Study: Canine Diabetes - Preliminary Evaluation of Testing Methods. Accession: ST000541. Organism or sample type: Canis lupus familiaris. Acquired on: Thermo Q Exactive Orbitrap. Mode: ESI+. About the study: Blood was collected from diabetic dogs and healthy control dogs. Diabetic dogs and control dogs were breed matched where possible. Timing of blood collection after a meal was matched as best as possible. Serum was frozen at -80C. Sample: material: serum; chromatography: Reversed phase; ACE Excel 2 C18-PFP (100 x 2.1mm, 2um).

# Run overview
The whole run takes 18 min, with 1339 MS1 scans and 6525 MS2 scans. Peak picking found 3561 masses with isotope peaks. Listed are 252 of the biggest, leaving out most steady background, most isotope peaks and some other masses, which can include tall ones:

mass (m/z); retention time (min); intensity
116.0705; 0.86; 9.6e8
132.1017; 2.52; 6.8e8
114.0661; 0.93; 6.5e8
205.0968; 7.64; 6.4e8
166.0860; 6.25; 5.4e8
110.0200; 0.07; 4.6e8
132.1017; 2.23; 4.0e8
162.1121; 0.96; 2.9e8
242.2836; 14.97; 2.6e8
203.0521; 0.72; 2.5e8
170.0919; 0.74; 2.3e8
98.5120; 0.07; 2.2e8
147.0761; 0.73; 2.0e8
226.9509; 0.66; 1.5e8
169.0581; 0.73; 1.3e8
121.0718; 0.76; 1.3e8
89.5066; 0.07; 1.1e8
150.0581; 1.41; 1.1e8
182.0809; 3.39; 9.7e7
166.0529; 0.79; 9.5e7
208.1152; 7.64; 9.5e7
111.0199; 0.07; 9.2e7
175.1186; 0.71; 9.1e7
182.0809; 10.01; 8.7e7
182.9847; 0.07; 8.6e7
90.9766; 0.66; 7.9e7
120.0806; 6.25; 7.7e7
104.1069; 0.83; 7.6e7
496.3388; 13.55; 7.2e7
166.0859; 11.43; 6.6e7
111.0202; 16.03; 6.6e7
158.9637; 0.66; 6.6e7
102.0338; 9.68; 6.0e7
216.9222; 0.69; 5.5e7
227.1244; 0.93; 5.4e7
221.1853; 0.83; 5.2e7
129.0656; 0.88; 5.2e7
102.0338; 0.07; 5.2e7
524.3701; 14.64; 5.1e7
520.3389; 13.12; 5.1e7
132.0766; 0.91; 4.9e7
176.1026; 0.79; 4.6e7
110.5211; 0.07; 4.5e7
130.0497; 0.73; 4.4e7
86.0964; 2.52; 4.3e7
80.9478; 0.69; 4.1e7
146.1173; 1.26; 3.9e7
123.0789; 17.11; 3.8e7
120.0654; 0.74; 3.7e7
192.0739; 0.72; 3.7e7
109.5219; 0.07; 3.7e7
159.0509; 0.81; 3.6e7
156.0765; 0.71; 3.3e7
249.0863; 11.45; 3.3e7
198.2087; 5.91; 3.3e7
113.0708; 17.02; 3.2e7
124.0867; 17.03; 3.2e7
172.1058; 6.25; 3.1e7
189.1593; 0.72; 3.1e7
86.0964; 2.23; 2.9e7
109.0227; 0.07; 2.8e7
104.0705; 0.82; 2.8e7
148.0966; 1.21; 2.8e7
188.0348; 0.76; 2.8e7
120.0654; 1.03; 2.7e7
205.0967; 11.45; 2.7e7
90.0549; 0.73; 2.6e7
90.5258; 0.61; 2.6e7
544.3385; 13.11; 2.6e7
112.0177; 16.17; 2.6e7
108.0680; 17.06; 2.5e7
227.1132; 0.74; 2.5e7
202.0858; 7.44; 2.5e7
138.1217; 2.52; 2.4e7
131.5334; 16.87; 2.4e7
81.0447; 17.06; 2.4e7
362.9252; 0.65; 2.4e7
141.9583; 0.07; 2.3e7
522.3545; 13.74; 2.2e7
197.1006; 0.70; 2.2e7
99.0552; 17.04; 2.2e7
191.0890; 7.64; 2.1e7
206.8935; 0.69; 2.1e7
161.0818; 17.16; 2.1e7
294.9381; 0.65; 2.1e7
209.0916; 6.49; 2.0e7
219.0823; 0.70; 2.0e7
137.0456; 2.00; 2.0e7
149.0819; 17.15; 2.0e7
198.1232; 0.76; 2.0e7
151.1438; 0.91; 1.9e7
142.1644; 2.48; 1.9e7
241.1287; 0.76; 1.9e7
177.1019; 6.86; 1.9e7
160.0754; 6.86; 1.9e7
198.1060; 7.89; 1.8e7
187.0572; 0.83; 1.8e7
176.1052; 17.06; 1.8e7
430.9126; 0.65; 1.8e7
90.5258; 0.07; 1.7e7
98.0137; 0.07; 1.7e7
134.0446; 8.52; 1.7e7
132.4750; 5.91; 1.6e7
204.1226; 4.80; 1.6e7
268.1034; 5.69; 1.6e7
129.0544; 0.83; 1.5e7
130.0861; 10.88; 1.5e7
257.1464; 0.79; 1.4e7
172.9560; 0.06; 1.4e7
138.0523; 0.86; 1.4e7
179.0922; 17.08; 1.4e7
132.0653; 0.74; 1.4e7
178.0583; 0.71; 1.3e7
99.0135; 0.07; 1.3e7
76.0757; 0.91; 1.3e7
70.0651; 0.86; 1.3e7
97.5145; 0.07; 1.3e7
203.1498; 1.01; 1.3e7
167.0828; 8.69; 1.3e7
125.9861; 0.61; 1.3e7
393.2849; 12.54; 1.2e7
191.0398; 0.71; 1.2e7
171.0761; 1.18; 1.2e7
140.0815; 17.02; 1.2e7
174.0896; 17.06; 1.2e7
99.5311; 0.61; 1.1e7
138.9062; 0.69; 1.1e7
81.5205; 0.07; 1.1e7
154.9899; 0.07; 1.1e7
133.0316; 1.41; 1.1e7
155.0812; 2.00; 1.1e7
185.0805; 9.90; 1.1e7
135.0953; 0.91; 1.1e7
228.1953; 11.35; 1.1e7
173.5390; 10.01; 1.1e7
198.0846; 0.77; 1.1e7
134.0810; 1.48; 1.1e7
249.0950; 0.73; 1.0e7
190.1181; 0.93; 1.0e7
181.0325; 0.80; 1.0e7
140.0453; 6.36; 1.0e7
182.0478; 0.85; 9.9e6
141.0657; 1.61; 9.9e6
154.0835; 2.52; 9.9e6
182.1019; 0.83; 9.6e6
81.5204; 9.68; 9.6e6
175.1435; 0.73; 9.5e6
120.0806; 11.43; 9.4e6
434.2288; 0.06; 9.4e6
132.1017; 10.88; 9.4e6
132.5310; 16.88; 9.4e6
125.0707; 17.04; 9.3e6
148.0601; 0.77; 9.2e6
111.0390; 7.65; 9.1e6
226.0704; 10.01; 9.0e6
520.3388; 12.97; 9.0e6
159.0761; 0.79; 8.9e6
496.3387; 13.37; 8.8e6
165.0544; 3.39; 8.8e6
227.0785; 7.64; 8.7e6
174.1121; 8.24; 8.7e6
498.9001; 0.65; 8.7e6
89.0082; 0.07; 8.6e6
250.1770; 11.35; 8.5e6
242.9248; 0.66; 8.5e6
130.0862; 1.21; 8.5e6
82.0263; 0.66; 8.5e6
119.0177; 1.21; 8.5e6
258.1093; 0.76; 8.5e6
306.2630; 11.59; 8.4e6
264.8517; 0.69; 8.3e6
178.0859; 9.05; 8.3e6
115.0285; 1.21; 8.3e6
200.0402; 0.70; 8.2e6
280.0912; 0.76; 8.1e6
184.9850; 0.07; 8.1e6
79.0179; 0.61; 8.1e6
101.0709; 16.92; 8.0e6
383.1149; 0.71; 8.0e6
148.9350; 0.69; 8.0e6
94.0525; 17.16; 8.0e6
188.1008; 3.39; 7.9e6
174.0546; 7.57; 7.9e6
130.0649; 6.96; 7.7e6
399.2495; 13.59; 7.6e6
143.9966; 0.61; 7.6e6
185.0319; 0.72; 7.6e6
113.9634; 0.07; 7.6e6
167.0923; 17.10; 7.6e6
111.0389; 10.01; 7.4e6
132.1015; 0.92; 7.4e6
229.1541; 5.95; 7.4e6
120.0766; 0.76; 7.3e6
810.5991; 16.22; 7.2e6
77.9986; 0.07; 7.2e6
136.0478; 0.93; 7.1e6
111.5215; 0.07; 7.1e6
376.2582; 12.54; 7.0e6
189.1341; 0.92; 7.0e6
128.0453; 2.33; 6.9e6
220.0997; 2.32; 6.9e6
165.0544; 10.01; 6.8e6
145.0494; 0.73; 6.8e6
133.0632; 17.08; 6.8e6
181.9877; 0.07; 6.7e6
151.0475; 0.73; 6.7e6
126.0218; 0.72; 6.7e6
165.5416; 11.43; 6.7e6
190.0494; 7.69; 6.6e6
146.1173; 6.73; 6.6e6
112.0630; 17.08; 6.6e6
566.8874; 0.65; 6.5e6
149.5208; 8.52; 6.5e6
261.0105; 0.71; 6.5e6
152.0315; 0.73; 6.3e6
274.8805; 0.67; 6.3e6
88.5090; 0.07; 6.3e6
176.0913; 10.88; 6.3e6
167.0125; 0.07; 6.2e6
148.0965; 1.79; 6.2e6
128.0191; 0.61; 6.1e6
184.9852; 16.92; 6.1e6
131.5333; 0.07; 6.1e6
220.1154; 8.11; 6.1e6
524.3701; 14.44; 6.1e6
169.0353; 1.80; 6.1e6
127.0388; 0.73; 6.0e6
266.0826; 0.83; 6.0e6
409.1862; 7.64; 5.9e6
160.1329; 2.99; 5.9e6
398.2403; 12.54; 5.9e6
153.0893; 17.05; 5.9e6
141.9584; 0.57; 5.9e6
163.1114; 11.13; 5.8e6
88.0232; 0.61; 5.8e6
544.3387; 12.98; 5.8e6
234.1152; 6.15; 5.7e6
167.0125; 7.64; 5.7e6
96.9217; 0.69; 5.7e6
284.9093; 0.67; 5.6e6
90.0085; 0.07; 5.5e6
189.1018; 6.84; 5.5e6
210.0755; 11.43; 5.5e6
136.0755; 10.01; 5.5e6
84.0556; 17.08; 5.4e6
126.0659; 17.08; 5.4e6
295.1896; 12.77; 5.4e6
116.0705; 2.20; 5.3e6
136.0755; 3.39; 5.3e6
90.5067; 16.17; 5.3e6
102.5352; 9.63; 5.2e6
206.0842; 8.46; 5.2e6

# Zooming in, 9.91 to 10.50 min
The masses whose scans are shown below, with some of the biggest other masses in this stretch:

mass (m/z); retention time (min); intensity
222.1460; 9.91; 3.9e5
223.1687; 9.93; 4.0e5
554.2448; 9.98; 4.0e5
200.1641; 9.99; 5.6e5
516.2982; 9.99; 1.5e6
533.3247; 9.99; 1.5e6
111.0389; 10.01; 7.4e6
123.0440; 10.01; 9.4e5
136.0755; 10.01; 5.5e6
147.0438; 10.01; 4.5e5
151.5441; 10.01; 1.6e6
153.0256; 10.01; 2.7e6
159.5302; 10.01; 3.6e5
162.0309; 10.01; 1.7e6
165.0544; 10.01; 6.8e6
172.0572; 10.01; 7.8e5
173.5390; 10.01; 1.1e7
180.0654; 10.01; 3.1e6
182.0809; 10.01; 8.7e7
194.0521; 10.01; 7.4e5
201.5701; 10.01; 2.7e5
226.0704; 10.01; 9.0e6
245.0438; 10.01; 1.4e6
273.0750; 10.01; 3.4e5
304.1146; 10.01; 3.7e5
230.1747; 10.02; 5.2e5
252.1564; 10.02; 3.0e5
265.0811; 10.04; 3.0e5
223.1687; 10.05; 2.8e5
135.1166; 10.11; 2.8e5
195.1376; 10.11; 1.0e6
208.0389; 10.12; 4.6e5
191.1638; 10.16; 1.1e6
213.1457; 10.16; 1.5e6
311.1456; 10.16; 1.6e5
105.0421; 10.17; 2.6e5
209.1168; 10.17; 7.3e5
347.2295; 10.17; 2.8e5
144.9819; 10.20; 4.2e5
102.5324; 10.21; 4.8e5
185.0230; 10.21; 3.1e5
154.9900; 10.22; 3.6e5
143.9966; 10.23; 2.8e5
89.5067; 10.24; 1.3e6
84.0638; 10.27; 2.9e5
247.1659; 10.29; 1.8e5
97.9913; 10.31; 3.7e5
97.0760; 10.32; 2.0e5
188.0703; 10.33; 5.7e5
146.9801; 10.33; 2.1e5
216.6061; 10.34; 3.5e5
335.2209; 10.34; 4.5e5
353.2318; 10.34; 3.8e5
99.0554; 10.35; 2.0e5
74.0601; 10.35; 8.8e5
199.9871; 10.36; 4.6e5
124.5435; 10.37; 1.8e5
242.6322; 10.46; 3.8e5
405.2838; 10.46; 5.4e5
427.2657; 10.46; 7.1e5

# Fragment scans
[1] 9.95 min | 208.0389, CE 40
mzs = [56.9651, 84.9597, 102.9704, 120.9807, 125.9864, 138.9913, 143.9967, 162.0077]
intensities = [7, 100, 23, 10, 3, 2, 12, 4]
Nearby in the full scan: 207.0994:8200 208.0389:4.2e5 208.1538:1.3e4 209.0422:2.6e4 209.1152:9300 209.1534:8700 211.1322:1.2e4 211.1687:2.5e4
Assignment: Likely inorganic or metal-containing ion. Estimated probability 0.80.

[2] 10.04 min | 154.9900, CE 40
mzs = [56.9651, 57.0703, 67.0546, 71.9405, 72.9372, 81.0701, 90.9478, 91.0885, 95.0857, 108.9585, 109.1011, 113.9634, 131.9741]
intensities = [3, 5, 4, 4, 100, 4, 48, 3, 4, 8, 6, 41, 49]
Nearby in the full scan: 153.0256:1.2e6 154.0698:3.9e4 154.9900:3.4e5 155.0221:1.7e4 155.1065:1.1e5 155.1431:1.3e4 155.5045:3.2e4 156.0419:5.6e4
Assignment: Likely inorganic or metal-containing ion. Estimated probability 0.80.

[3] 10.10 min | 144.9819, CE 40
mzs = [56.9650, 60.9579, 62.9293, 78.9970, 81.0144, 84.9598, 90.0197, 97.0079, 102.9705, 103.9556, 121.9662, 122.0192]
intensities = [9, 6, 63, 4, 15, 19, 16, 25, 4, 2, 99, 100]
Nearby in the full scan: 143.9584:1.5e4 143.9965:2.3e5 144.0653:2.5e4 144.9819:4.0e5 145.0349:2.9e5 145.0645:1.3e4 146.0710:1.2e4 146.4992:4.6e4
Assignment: Likely inorganic or metal-containing ion. Estimated probability 0.80.

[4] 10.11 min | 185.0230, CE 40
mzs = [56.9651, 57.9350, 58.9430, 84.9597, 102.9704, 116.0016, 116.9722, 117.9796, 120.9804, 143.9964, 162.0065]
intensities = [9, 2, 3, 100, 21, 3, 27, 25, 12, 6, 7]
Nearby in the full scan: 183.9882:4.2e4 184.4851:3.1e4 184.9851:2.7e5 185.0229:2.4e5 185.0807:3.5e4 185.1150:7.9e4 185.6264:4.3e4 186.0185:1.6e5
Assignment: Likely inorganic or metal-containing ion. Estimated probability 0.80. The spectrum may be mixed.

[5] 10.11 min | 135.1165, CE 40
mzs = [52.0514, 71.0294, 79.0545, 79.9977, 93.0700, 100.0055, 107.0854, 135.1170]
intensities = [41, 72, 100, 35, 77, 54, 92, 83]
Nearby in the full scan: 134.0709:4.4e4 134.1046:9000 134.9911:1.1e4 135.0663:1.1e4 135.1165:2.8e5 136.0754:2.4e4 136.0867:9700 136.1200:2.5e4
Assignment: The ion is C10H15+. Estimated probability 0.99.
Peak formulas, by exact mass:
  m/z 135.1170 C10H15+ (precursor)
  m/z 107.0854 C8H11+ loss of C2H4
  m/z 93.0700 C7H9+ loss of C3H6
  m/z 79.0545 C6H7+ loss of C4H8

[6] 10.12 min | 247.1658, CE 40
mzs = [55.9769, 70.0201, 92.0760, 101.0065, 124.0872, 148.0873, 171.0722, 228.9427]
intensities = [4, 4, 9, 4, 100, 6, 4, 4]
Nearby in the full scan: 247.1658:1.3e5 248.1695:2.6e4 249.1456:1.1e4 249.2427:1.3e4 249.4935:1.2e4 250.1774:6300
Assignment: The ion is C12H19N6+. A better scan would help confirm this. Estimated probability 0.97.
Peak formulas, by exact mass:
  m/z 148.0873 C8H10N3+ loss of C4H9N3
  m/z 124.0872 C6H10N3+

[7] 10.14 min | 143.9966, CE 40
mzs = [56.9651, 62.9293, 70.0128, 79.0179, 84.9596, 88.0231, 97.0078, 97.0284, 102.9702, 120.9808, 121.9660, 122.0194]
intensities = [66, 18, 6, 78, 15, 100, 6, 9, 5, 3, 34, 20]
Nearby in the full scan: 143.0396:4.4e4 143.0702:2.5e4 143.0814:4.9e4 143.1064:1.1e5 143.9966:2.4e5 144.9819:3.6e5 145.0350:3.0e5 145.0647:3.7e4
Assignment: No formula scored well. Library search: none.

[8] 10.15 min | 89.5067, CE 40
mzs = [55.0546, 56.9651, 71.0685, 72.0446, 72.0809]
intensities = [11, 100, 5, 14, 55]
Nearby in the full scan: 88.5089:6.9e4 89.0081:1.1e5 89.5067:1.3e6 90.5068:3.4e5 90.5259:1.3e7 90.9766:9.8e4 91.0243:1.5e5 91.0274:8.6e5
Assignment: No formula scored well. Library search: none.

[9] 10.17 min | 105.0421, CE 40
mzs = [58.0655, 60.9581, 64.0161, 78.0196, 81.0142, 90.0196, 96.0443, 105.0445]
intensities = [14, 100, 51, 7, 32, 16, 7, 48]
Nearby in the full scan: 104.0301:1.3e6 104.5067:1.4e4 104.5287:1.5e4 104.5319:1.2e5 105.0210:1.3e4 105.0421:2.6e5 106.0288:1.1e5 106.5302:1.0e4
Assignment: The ion is C4H6N2Na+. Another ion of the same compound would help confirm this.

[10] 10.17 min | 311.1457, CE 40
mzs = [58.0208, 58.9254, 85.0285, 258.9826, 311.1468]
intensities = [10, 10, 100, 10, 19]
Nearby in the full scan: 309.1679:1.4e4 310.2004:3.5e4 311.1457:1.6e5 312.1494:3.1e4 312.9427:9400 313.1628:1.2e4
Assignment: Tentative composition C14H24NaO6+. A better scan would help confirm this. Estimated probability 0.71.
Ranked candidates for C14H24O6 [M+Na]+:
  13% triethyl pentane-1,3,5-tricarboxylate, CCOC(=O)CCC(CCC(=O)OCC)C(=O)OCC
  87% none of these
Peak formulas, by exact mass:
  m/z 311.1468 C14H24NaO6+ (precursor)
  m/z 85.0285 C4H5O2+

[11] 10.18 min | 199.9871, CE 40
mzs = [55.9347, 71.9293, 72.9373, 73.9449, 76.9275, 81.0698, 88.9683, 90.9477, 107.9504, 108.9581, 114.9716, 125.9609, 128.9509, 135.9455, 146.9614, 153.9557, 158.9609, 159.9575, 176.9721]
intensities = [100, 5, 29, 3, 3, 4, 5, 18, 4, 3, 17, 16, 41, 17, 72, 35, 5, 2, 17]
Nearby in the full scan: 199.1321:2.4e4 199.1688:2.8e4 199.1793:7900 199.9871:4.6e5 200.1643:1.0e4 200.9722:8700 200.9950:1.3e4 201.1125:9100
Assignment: Likely inorganic or metal-containing ion. Estimated probability 0.80.

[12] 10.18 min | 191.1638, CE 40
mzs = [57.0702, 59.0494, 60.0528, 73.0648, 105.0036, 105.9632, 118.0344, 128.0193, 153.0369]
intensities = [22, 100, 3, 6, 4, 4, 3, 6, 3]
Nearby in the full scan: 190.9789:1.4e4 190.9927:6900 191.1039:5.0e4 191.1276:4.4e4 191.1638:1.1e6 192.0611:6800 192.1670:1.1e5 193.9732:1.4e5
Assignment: Ion C10H23O3+, likely [M+H]+ of C10H22O3; structure open. Estimated probability 0.98. Likely class: Organooxygen compounds.
Ranked candidates for C10H22O3 [M+H]+:
  24% 1-(1-butoxypropan-2-yloxy)propan-2-ol, CCCCOCC(C)OCC(C)O
  5% 2-(2-butoxypropoxy)propan-1-ol, CCCCOC(C)COC(C)CO
  3% 3-(3-butoxypropoxy)propan-1-ol, CCCCOCCCOCCCO (in silico)
  68% none of these
Peak formulas, by exact mass:
  m/z 73.0648 C4H9O+
  m/z 59.0494 C3H7O+
  m/z 57.0702 C4H9+

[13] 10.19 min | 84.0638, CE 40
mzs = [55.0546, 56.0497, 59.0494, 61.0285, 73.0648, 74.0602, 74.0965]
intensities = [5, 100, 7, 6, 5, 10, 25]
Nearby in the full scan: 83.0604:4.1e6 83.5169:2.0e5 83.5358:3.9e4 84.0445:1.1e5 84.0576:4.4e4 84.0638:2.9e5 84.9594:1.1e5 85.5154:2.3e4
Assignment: The ion is C4H7N2+. What was isolated is the M+1 isotope of that ion. Estimated probability 0.96. The spectrum may be mixed.

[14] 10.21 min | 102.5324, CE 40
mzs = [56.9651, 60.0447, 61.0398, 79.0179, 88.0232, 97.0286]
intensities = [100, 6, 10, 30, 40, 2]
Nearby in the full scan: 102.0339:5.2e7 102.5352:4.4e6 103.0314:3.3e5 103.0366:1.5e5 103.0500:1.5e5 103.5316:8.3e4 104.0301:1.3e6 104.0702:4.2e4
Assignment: No formula scored well. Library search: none. The spectrum may be mixed.

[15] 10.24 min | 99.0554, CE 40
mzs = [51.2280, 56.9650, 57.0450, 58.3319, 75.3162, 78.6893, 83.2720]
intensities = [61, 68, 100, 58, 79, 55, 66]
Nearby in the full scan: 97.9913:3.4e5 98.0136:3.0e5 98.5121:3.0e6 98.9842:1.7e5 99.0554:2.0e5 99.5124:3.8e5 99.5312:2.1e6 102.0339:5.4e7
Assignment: Ion C4H7N2O+, likely [M+H]+ of C4H6N2O; structure open. The spectrum may be mixed.

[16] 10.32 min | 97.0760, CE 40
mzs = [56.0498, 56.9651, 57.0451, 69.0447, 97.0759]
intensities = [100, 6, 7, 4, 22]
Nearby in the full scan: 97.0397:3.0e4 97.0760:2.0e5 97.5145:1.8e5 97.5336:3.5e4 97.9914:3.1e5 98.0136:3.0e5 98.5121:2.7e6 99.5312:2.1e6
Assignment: The ion is C5H9N2+. Estimated probability 1.00. Likely class: Azoles.
Peak formulas, by exact mass:
  m/z 97.0759 C5H9N2+ (precursor)
  m/z 57.0451 C2H5N2+ loss of C3H4
  m/z 56.0498 C3H6N+ loss of C2H3N

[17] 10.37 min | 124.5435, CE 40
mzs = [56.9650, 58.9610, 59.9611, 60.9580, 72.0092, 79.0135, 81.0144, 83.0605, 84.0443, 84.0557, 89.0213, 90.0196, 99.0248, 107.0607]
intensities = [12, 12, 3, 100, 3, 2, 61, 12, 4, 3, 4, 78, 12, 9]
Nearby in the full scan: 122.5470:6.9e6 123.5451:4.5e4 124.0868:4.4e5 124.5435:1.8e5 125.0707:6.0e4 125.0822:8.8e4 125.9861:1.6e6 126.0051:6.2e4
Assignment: No formula scored well. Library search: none. The spectrum may be mixed.

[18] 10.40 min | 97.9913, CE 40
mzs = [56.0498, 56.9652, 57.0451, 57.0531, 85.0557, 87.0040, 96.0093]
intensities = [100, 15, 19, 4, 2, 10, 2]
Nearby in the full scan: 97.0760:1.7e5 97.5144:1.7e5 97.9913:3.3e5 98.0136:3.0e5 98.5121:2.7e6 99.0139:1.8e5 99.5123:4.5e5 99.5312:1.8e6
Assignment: No formula scored well. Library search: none. The spectrum may be mixed.

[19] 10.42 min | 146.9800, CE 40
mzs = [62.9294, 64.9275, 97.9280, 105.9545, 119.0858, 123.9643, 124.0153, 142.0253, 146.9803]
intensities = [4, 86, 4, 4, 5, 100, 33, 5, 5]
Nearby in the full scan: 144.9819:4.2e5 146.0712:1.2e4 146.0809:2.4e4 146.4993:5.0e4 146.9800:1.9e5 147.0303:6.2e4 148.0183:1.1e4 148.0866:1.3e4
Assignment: Likely inorganic or metal-containing ion. A better scan would help confirm this. Estimated probability 0.78.

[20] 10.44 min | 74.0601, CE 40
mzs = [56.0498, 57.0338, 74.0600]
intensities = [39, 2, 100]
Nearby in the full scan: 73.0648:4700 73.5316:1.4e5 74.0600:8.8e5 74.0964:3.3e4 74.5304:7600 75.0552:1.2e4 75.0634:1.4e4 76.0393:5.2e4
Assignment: [M+H]+ of C3H7NO; best candidate, uncertain: Aminoacetone, CC(=O)CN. Estimated probability 0.52.
Ranked candidates for C3H7NO [M+H]+:
  52% Aminoacetone, CC(=O)CN
  48% none of these
Peak formulas, by exact mass:
  m/z 74.0600 C3H8NO+ (precursor)
  m/z 57.0338 C3H5O+ loss of NH3
  m/z 56.0498 C3H6N+ loss of H2O

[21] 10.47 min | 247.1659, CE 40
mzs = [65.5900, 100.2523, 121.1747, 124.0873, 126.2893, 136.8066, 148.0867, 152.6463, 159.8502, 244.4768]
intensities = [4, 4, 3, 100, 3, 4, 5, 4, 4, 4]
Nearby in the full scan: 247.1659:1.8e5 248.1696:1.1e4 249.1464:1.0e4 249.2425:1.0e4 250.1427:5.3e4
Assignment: The ion is C12H19N6+. A better scan would help confirm this. Estimated probability 0.97.
Peak formulas, by exact mass:
  m/z 148.0867 C8H10N3+ loss of C4H9N3
  m/z 124.0873 C6H10N3+

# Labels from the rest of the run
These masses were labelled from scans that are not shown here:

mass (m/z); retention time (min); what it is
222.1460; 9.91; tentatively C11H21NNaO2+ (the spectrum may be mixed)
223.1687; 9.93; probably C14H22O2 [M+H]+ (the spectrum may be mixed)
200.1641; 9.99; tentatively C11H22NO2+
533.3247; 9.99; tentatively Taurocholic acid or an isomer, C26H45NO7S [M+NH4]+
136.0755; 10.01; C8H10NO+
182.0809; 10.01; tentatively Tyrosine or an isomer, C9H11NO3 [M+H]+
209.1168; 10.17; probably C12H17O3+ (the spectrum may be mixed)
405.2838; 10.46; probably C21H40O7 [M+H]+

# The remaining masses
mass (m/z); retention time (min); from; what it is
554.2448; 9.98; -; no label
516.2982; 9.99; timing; probably [M+H]+ of the molecule that gives 533.3247 (tentatively Taurocholic acid or an isomer)
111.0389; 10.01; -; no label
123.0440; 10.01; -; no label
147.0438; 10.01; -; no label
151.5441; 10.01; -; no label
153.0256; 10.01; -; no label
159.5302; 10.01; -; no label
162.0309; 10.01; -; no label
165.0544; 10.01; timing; probably [M+H-NH3]+ of the molecule that gives 182.0809 (tentatively Tyrosine or an isomer)
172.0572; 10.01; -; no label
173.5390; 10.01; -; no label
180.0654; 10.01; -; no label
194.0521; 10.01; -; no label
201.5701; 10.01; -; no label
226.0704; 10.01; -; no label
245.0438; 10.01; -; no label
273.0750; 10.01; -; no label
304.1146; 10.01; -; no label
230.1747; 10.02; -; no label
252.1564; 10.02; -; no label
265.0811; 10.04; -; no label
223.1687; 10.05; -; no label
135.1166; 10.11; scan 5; C10H15+
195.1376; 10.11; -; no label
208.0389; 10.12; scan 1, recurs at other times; probably an inorganic or metal-containing ion (perhaps background, or a peak's tail)
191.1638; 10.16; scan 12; probably C10H22O3 [M+H]+
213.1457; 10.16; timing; probably [M+Na]+ of the molecule that gives 191.1638 (C10H22O3)
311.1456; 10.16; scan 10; tentatively C14H24NaO6+
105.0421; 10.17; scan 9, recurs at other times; probably C4H6N2Na+ (perhaps background, or a peak's tail)
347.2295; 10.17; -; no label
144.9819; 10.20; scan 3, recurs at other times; probably an inorganic or metal-containing ion (perhaps background, or a peak's tail)
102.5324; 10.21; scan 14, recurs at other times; no label (perhaps background, or a peak's tail)
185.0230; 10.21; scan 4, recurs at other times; probably an inorganic or metal-containing ion (perhaps background, or a peak's tail)
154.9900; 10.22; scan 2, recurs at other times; probably an inorganic or metal-containing ion (perhaps background, or a peak's tail)
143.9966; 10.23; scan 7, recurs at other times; no label (perhaps background, or a peak's tail)
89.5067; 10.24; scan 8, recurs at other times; no label (perhaps background, or a peak's tail)
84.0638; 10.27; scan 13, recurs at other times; perhaps an isotope peak of C4H7N2+ (perhaps background, or a peak's tail)
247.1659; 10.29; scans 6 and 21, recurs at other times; probably C12H19N6+ (perhaps background, or a peak's tail)
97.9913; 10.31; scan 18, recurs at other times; no label (perhaps background, or a peak's tail)
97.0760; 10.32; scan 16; C5H9N2+
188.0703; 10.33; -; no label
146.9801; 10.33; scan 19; probably an inorganic or metal-containing ion
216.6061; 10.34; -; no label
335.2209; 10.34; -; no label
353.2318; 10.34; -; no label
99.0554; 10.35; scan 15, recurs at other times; probably C4H6N2O [M+H]+ (the spectrum may be mixed) (perhaps background, or a peak's tail)
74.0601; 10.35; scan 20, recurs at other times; tentatively Aminoacetone, C3H7NO [M+H]+ (perhaps background, or a peak's tail)
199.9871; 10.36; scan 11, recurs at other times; probably an inorganic or metal-containing ion (perhaps background, or a peak's tail)
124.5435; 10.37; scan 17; no label
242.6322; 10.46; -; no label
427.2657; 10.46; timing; probably [M+Na]+ of the molecule that gives 405.2838 (C21H40O7)

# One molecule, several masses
- At 9.99 min, 2 masses probably come from one molecule, tentatively Taurocholic acid or an isomer (C26H45NO7S): 533.3247 [M+NH4]+ and 516.2982 [M+H]+.
- At 10.01 min, 2 masses probably come from one molecule, tentatively Tyrosine or an isomer (C9H11NO3): 182.0809 [M+H]+ and 165.0544 [M+H-NH3]+.
- At 10.16 min, 2 masses probably come from one molecule, C10H22O3: 191.1638 [M+H]+ and 213.1457 [M+Na]+.
- At 10.46 min, 2 masses probably come from one molecule, C21H40O7: 405.2838 [M+H]+ and 427.2657 [M+Na]+.